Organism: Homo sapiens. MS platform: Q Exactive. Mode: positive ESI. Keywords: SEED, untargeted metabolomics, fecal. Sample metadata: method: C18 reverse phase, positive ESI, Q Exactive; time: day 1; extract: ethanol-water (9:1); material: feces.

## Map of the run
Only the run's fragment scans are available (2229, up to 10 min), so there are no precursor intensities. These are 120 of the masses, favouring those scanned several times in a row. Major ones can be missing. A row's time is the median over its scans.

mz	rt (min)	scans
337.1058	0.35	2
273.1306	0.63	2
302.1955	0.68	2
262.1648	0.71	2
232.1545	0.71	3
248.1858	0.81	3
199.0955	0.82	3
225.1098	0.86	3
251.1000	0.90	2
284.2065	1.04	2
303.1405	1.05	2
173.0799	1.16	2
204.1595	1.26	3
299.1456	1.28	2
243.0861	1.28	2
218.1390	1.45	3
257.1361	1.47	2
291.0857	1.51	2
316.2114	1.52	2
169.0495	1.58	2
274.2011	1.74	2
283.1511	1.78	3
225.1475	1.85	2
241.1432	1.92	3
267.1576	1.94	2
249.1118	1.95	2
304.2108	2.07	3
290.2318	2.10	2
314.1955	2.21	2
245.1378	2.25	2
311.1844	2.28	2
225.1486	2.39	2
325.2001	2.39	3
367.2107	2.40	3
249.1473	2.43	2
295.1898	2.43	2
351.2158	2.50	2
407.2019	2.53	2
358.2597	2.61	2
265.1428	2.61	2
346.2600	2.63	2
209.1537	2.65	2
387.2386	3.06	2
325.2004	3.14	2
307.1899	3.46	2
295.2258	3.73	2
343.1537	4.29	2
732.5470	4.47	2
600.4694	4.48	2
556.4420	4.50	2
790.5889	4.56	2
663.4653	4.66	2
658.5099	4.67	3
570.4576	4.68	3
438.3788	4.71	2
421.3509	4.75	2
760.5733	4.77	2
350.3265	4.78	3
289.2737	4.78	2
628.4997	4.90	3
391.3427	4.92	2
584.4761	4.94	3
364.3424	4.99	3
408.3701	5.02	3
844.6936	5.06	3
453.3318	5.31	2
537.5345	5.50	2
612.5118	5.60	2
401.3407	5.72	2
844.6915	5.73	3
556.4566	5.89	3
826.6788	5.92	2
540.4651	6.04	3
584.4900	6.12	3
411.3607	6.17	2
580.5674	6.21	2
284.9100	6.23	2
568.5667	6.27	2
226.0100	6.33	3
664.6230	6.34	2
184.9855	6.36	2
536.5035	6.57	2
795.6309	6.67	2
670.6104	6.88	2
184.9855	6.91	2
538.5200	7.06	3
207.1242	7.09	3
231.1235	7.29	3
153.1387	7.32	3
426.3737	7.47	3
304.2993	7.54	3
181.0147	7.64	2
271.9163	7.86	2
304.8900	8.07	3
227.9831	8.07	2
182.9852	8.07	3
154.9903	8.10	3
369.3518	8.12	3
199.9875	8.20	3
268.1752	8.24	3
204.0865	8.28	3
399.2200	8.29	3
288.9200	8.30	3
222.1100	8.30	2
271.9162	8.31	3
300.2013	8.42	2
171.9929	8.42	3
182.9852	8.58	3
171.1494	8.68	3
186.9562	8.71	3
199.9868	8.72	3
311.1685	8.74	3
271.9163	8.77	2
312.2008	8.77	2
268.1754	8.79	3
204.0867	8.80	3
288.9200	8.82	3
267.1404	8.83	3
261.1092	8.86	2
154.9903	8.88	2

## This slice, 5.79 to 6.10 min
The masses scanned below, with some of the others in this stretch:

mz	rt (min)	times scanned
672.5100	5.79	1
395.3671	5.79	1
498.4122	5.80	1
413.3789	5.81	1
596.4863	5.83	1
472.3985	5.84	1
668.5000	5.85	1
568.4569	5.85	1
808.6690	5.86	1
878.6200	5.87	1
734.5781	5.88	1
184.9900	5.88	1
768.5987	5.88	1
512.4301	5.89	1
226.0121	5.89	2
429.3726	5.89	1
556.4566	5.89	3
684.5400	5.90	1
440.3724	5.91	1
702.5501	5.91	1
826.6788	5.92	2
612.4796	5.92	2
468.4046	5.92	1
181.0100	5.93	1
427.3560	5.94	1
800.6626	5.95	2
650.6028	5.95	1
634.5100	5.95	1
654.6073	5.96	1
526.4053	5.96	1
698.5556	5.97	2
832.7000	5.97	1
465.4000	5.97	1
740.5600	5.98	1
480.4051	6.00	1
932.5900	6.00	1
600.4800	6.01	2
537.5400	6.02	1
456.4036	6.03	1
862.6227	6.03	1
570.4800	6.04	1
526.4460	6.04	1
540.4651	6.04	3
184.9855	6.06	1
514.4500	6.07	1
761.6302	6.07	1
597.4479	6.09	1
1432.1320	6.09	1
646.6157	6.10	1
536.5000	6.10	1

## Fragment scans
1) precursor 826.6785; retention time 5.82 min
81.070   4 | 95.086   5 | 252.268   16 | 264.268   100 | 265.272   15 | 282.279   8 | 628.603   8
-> Ion C48H92NO9+, likely [M+H]+ of C48H91NO9; structure open.
Assigned peaks: 628.603 = C42H78NO2+; 282.279 = C18H36NO+; 264.268 = C18H34N+; 252.268 = C17H34N+; 95.086 = C7H11+; 81.070 = C6H9+

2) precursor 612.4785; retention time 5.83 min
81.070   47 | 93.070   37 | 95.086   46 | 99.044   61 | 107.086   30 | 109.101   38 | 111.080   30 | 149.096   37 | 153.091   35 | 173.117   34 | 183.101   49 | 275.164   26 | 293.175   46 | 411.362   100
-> Composition C35H66NO7+; not identified further. Likely class: Fatty Acyls.
Assigned peaks: 293.175 = C17H25O4+; 275.164 = C17H23O3+; 183.101 = C10H15O3+; 173.117 = C9H17O3+; 153.091 = C9H13O2+; 149.096 = C10H13O+; 111.080 = C7H11O+; 109.101 = C8H13+; 107.086 = C8H11+; 99.044 = C5H7O2+; 95.086 = C7H11+; 93.070 = C7H9+; 81.070 = C6H9+

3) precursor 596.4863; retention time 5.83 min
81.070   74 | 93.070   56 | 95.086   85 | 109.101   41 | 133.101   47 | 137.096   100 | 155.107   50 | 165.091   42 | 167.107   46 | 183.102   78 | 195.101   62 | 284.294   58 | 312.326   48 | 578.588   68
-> Tentative composition C35H66NO6+.
Assigned peaks: 312.326 = C20H42NO+; 284.294 = C18H38NO+; 195.101 = C11H15O3+; 183.102 = C10H15O3+; 167.107 = C10H15O2+; 165.091 = C10H13O2+; 155.107 = C9H15O2+; 137.096 = C9H13O+; 133.101 = C10H13+; 109.101 = C8H13+; 95.086 = C7H11+; 93.070 = C7H9+; 81.070 = C6H9+

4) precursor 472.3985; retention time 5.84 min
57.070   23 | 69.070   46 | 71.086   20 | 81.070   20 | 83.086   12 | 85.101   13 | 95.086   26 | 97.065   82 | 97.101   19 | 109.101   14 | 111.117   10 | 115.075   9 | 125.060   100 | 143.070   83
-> Ion C27H54NO5+, likely [M+NH4]+ of C27H50O5; structure open. Likely class: Fatty Acyls.
Assigned peaks: 143.070 = C7H11O3+; 125.060 = C7H9O2+; 115.075 = C6H11O2+; 111.117 = C8H15+; 109.101 = C8H13+; 97.101 = C7H13+; 97.065 = C6H9O+; 95.086 = C7H11+; 85.101 = C6H13+; 83.086 = C6H11+; 81.070 = C6H9+; 71.086 = C5H11+; 69.070 = C5H9+; 57.070 = C4H9+

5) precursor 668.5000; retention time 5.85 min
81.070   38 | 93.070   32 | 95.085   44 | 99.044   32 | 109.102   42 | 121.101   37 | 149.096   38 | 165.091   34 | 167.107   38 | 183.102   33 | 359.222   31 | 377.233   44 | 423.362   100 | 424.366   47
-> Fragments with one fitting formula: 121.101 C9H13+, 109.102 C8H13+, 95.085 C7H11+, 93.070 C7H9+, 81.070 C6H9+. No confident formula. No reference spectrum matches.

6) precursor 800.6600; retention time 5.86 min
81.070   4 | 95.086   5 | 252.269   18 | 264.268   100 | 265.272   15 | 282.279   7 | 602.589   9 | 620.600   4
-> Lipid HexCer 40:1;O3 (C46H89NO9, [M+H]+); chains and positions are not fixed.
Assigned peaks: 620.600 = C40H78NO3+; 602.589 = C40H76NO2+; 282.279 = C18H36NO+; 264.268 = C18H34N+; 252.269 = C17H34N+; 95.086 = C7H11+; 81.070 = C6H9+

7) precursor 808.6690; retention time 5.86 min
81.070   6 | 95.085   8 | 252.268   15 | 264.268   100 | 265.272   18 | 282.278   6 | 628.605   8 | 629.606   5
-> hexosylceramide; HexCer 18:1;O2/24:2; C48H89NO8; [M+H]+.
Assigned peaks: 628.605 = C42H78NO2+; 282.278 = C18H36NO+; 264.268 = C18H34N+; 252.268 = C17H34N+; 95.085 = C7H11+; 81.070 = C6H9+

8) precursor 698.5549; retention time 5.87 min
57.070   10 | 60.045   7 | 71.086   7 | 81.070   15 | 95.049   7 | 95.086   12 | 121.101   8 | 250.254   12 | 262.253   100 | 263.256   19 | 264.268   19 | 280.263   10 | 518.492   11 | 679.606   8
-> A weak lead: HexCer 34:2;O2, C40H75NO8, [M+H]+.
Assigned peaks: 518.492 = C34H64NO2+; 280.263 = C18H34NO+; 264.268 = C18H34N+; 262.253 = C18H32N+; 250.254 = C17H32N+; 121.101 = C9H13+; 95.086 = C7H11+; 95.049 = C6H7O+; 81.070 = C6H9+; 71.086 = C5H11+; 60.045 = C2H6NO+; 57.070 = C4H9+

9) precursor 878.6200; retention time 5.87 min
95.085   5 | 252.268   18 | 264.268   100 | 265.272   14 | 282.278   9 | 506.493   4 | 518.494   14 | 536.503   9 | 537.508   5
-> A weak lead: Hex2Cer 34:1;O3, C46H87NO14, [M+H]+.
Assigned peaks: 536.503 = C34H66NO3+; 518.494 = C34H64NO2+; 506.493 = C33H64NO2+; 282.278 = C18H36NO+; 264.268 = C18H34N+; 252.268 = C17H34N+; 95.085 = C7H11+

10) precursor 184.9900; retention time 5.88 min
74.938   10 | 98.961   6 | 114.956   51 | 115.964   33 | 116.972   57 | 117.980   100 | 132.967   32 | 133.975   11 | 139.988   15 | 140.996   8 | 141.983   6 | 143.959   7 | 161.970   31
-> Reads as inorganic or metal-containing ion.

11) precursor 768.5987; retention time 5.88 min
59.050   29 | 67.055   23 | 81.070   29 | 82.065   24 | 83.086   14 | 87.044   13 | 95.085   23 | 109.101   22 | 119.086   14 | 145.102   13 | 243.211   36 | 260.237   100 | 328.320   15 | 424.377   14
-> A weak lead: HexCer 38:3;O3, C44H81NO9, [M+H]+.
Assigned peaks: 424.377 = C26H50NO3+; 328.320 = C20H42NO2+; 260.237 = C18H30N+; 243.211 = C18H27+; 145.102 = C11H13+; 119.086 = C9H11+; 109.101 = C8H13+; 95.085 = C7H11+; 87.044 = C4H7O2+; 83.086 = C6H11+; 82.065 = C5H8N+; 81.070 = C6H9+; 67.055 = C5H7+; 59.050 = C3H7O+

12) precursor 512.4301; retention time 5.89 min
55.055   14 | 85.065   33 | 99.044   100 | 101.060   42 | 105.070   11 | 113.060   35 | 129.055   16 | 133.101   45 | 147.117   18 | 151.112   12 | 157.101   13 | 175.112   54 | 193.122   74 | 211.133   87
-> Ion C30H58NO5+, likely [M+NH4]+ of C30H54O5; structure open.
Assigned peaks: 211.133 = C12H19O3+; 193.122 = C12H17O2+; 175.112 = C12H15O+; 157.101 = C12H13+; 151.112 = C10H15O+; 147.117 = C11H15+; 133.101 = C10H13+; 129.055 = C6H9O3+; 113.060 = C6H9O2+; 105.070 = C8H9+; 101.060 = C5H9O2+; 99.044 = C5H7O2+; 85.065 = C5H9O+; 55.055 = C4H7+

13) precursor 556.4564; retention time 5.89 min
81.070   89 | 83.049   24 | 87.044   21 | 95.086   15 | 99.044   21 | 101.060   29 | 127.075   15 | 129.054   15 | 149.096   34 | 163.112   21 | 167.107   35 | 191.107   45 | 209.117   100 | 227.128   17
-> Ion C32H62NO6+, likely [M+NH4]+ of C32H58O6; structure open.
Assigned peaks: 227.128 = C12H19O4+; 209.117 = C12H17O3+; 191.107 = C12H15O2+; 167.107 = C10H15O2+; 163.112 = C11H15O+; 149.096 = C10H13O+; 129.054 = C6H9O3+; 127.075 = C7H11O2+; 101.060 = C5H9O2+; 99.044 = C5H7O2+; 95.086 = C7H11+; 87.044 = C4H7O2+; 83.049 = C5H7O+; 81.070 = C6H9+

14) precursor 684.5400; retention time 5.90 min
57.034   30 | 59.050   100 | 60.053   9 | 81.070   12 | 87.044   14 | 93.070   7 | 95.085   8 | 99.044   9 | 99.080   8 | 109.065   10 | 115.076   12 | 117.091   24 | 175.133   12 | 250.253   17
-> Tentative composition C39H74NO8+. This ion alone may not settle the call.
Assigned peaks: 250.253 = C17H32N+; 175.133 = C9H19O3+; 117.091 = C6H13O2+; 115.076 = C6H11O2+; 109.065 = C7H9O+; 99.080 = C6H11O+; 99.044 = C5H7O2+; 95.085 = C7H11+; 93.070 = C7H9+; 87.044 = C4H7O2+; 81.070 = C6H9+; 59.050 = C3H7O+; 57.034 = C3H5O+

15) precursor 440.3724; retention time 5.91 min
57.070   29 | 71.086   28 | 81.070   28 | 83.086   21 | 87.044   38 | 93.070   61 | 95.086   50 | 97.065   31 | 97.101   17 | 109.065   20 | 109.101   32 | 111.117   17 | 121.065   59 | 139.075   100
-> Formula candidates: C26H50NO4+ 0.81. The first would be C26H49NO4 as [M+H]+. Under C26H50NO4+: fragment formulas: 139.075 C8H11O2+, 121.065 C8H9O+, 111.117 C8H15+, 109.101 C8H13+, 109.065 C7H9O+, 97.101 C7H13+, 97.065 C6H9O+, 95.086 C7H11+, 93.070 C7H9+, 87.044 C4H7O2+, 83.086 C6H11+, 81.070 C6H9+, 71.086 C5H11+, 57.070 C4H9+. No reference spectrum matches.

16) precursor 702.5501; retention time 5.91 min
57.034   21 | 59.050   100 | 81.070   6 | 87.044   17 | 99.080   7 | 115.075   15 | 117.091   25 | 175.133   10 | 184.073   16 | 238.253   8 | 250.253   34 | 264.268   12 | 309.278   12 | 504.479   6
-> Probably HexCer 33:1;O3, C39H75NO9, as [M+H]+. This scan alone may not settle the call.
Assigned peaks: 504.479 = C33H62NO2+; 309.278 = C20H37O2+; 264.268 = C18H34N+; 250.253 = C17H32N+; 238.253 = C16H32N+; 175.133 = C9H19O3+; 117.091 = C6H13O2+; 115.075 = C6H11O2+; 99.080 = C6H11O+; 87.044 = C4H7O2+; 81.070 = C6H9+; 59.050 = C3H7O+; 57.034 = C3H5O+

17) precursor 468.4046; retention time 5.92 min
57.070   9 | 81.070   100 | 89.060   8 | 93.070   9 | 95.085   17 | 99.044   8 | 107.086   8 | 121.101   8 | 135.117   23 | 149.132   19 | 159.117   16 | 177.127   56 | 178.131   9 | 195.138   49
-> Ion C28H54NO4+, likely [M+NH4]+ of C28H50O4; structure open.
Assigned peaks: 195.138 = C12H19O2+; 177.127 = C12H17O+; 159.117 = C12H15+; 149.132 = C11H17+; 135.117 = C10H15+; 121.101 = C9H13+; 107.086 = C8H11+; 99.044 = C5H7O2+; 95.085 = C7H11+; 93.070 = C7H9+; 81.070 = C6H9+; 57.070 = C4H9+

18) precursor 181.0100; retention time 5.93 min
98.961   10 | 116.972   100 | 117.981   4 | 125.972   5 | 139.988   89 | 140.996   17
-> Reads as inorganic or metal-containing ion. This scan alone may not settle the call.

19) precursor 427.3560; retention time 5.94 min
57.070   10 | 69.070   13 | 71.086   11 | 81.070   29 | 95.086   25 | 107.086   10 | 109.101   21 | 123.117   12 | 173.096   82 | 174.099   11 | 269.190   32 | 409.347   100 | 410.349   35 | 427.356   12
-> Ion C29H47O2+, likely [M+H]+ of C29H46O2; structure open.
Assigned peaks: 427.356 = precursor; 409.347 = C29H45O+ (loss of H2O); 269.190 = C19H25O+; 173.096 = C12H13O+; 123.117 = C9H15+; 109.101 = C8H13+; 107.086 = C8H11+; 95.086 = C7H11+; 81.070 = C6H9+; 71.086 = C5H11+; 69.070 = C5H9+; 57.070 = C4H9+

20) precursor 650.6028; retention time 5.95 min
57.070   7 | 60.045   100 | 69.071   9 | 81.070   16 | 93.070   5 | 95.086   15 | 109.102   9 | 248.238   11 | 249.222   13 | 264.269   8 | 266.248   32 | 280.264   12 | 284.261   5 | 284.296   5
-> Fragments with one fitting formula: 109.102 C8H13+, 95.086 C7H11+, 93.070 C7H9+, 81.070 C6H9+, 69.071 C5H9+, 60.045 C2H6NO+, 57.070 C4H9+. No confident formula. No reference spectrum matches.

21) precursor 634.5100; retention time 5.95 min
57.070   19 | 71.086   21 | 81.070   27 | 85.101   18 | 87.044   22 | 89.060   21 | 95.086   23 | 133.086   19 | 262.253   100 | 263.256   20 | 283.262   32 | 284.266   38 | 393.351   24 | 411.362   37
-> Fragments with one fitting formula: 95.086 C7H11+, 89.060 C4H9O2+, 87.044 C4H7O2+, 85.101 C6H13+, 81.070 C6H9+, 71.086 C5H11+, 57.070 C4H9+. Possible markers: 89.060 (polyethylene glycol unit). No confident formula. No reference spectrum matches.

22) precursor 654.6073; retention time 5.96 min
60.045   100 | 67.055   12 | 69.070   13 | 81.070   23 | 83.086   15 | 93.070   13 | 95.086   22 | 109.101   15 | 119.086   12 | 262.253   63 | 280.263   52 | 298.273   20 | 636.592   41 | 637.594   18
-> Ion C40H80NO5+, likely [M+H]+ of C40H79NO5; structure open. Likely class: Sphingolipids.
Assigned peaks: 636.592 = C40H78NO4+ (loss of H2O); 298.273 = C18H36NO2+; 280.263 = C18H34NO+; 262.253 = C18H32N+; 119.086 = C9H11+; 109.101 = C8H13+; 95.086 = C7H11+; 93.070 = C7H9+; 83.086 = C6H11+; 81.070 = C6H9+; 69.070 = C5H9+; 67.055 = C5H7+; 60.045 = C2H6NO+

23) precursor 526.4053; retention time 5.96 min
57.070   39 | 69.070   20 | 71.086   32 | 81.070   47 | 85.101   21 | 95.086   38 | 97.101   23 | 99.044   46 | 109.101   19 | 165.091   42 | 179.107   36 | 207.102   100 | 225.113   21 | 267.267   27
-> Fragments with one fitting formula: 109.101 C8H13+, 97.101 C7H13+, 95.086 C7H11+, 85.101 C6H13+, 81.070 C6H9+, 71.086 C5H11+, 69.070 C5H9+, 57.070 C4H9+. No confident formula. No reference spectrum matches.

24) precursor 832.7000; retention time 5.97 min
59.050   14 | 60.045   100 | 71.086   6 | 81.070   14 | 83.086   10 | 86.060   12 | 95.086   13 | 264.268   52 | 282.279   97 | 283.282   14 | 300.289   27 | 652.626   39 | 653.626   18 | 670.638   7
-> Fragments with one fitting formula: 95.086 C7H11+, 86.060 C4H8NO+, 83.086 C6H11+, 81.070 C6H9+, 71.086 C5H11+, 60.045 C2H6NO+, 59.050 C3H7O+. No confident formula. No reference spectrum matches.

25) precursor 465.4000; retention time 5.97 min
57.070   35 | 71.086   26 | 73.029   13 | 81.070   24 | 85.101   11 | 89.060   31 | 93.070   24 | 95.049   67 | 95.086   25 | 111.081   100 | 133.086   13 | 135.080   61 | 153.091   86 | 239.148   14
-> Fragments with one fitting formula: 133.086 C6H13O3+, 95.086 C7H11+, 93.070 C7H9+, 89.060 C4H9O2+, 85.101 C6H13+, 81.070 C6H9+, 73.029 C3H5O2+, 71.086 C5H11+, 57.070 C4H9+. Possible markers: 89.060 (polyethylene glycol unit). No confident formula. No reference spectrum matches.

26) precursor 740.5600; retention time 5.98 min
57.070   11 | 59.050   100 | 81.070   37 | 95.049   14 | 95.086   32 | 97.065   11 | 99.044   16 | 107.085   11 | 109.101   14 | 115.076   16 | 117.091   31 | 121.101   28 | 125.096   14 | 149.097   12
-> Probably HexCer 34:0;O3, C40H79NO9, as [M+Na]+. This ion alone may not settle the call.
Assigned peaks: 149.097 = C10H13O+; 125.096 = C8H13O+; 121.101 = C9H13+; 117.091 = C6H13O2+; 115.076 = C6H11O2+; 109.101 = C8H13+; 107.085 = C8H11+; 99.044 = C5H7O2+; 97.065 = C6H9O+; 95.086 = C7H11+; 95.049 = C6H7O+; 81.070 = C6H9+; 59.050 = C3H7O+; 57.070 = C4H9+

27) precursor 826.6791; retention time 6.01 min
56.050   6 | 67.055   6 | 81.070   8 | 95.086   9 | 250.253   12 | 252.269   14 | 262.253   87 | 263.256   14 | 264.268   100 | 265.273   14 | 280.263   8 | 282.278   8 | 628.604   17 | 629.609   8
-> Ion C48H92NO9+, likely [M+H]+ of C48H91NO9; structure open. Likely class: Sphingolipids.
Assigned peaks: 628.604 = C42H78NO2+; 282.278 = C18H36NO+; 280.263 = C18H34NO+; 264.268 = C18H34N+; 262.253 = C18H32N+; 252.269 = C17H34N+; 250.253 = C17H32N+; 95.086 = C7H11+; 81.070 = C6H9+; 67.055 = C5H7+; 56.050 = C3H6N+

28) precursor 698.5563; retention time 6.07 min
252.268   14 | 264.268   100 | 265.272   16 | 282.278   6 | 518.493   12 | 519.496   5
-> Level 3: HexCer 18:1;O2/16:1 | C40H75NO8 | [M+H]+.
Assigned peaks: 518.493 = C34H64NO2+; 282.278 = C18H36NO+; 264.268 = C18H34N+; 252.268 = C17H34N+

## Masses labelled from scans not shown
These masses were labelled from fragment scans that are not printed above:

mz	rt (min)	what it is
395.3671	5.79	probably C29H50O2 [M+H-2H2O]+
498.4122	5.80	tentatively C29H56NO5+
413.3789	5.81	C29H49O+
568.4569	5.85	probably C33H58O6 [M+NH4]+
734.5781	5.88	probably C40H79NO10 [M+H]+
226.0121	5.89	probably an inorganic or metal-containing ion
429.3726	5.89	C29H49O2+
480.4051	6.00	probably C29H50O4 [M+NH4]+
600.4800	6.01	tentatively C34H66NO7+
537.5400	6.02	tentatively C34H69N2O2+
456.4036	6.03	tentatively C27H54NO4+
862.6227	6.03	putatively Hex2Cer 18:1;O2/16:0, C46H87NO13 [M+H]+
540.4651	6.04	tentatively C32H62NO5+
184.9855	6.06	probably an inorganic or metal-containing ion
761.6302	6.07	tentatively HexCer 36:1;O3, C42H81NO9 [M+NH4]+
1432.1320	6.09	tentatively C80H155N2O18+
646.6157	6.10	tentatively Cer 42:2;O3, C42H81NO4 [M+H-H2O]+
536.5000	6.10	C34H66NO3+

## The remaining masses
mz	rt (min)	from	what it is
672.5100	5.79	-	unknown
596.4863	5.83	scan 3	tentatively C35H66NO6+
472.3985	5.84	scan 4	probably C27H50O5 [M+NH4]+
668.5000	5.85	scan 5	unknown
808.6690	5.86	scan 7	HexCer 18:1;O2/24:2, C48H89NO8 [M+H]+
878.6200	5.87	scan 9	tentatively Hex2Cer 34:1;O3, C46H87NO14 [M+H]+
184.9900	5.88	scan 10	probably an inorganic or metal-containing ion
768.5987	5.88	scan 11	tentatively HexCer 38:3;O3, C44H81NO9 [M+H]+
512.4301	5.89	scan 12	probably C30H54O5 [M+NH4]+
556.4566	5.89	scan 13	probably C32H58O6 [M+NH4]+
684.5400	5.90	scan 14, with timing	probably [M+H-H2O]+ of the molecule that gives 702.5501 (likely HexCer 33:1;O3)
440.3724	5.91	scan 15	unknown
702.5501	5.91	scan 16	likely HexCer 33:1;O3, C39H75NO9 [M+H]+
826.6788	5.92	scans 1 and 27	probably C48H91NO9 [M+H]+
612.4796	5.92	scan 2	C35H66NO7+
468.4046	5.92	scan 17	probably C28H50O4 [M+NH4]+
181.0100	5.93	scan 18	probably an inorganic or metal-containing ion
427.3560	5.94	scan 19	probably C29H46O2 [M+H]+
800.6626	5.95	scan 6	HexCer 40:1;O3, C46H89NO9 [M+H]+
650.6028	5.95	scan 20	unknown
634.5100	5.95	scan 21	unknown
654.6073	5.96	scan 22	probably C40H79NO5 [M+H]+
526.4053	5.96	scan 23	unknown
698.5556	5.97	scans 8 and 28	HexCer 18:1;O2/16:1, C40H75NO8 [M+H]+
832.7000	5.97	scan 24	unknown
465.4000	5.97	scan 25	unknown
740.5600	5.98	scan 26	likely HexCer 34:0;O3, C40H79NO9 [M+Na]+
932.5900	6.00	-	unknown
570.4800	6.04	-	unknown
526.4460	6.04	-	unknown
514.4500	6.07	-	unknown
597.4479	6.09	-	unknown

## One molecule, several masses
- At 5.91 min, 2 masses probably come from one molecule, likely HexCer 33:1;O3 (C39H75NO9): 702.5501 [M+H]+ and 684.5400 [M+H-H2O]+.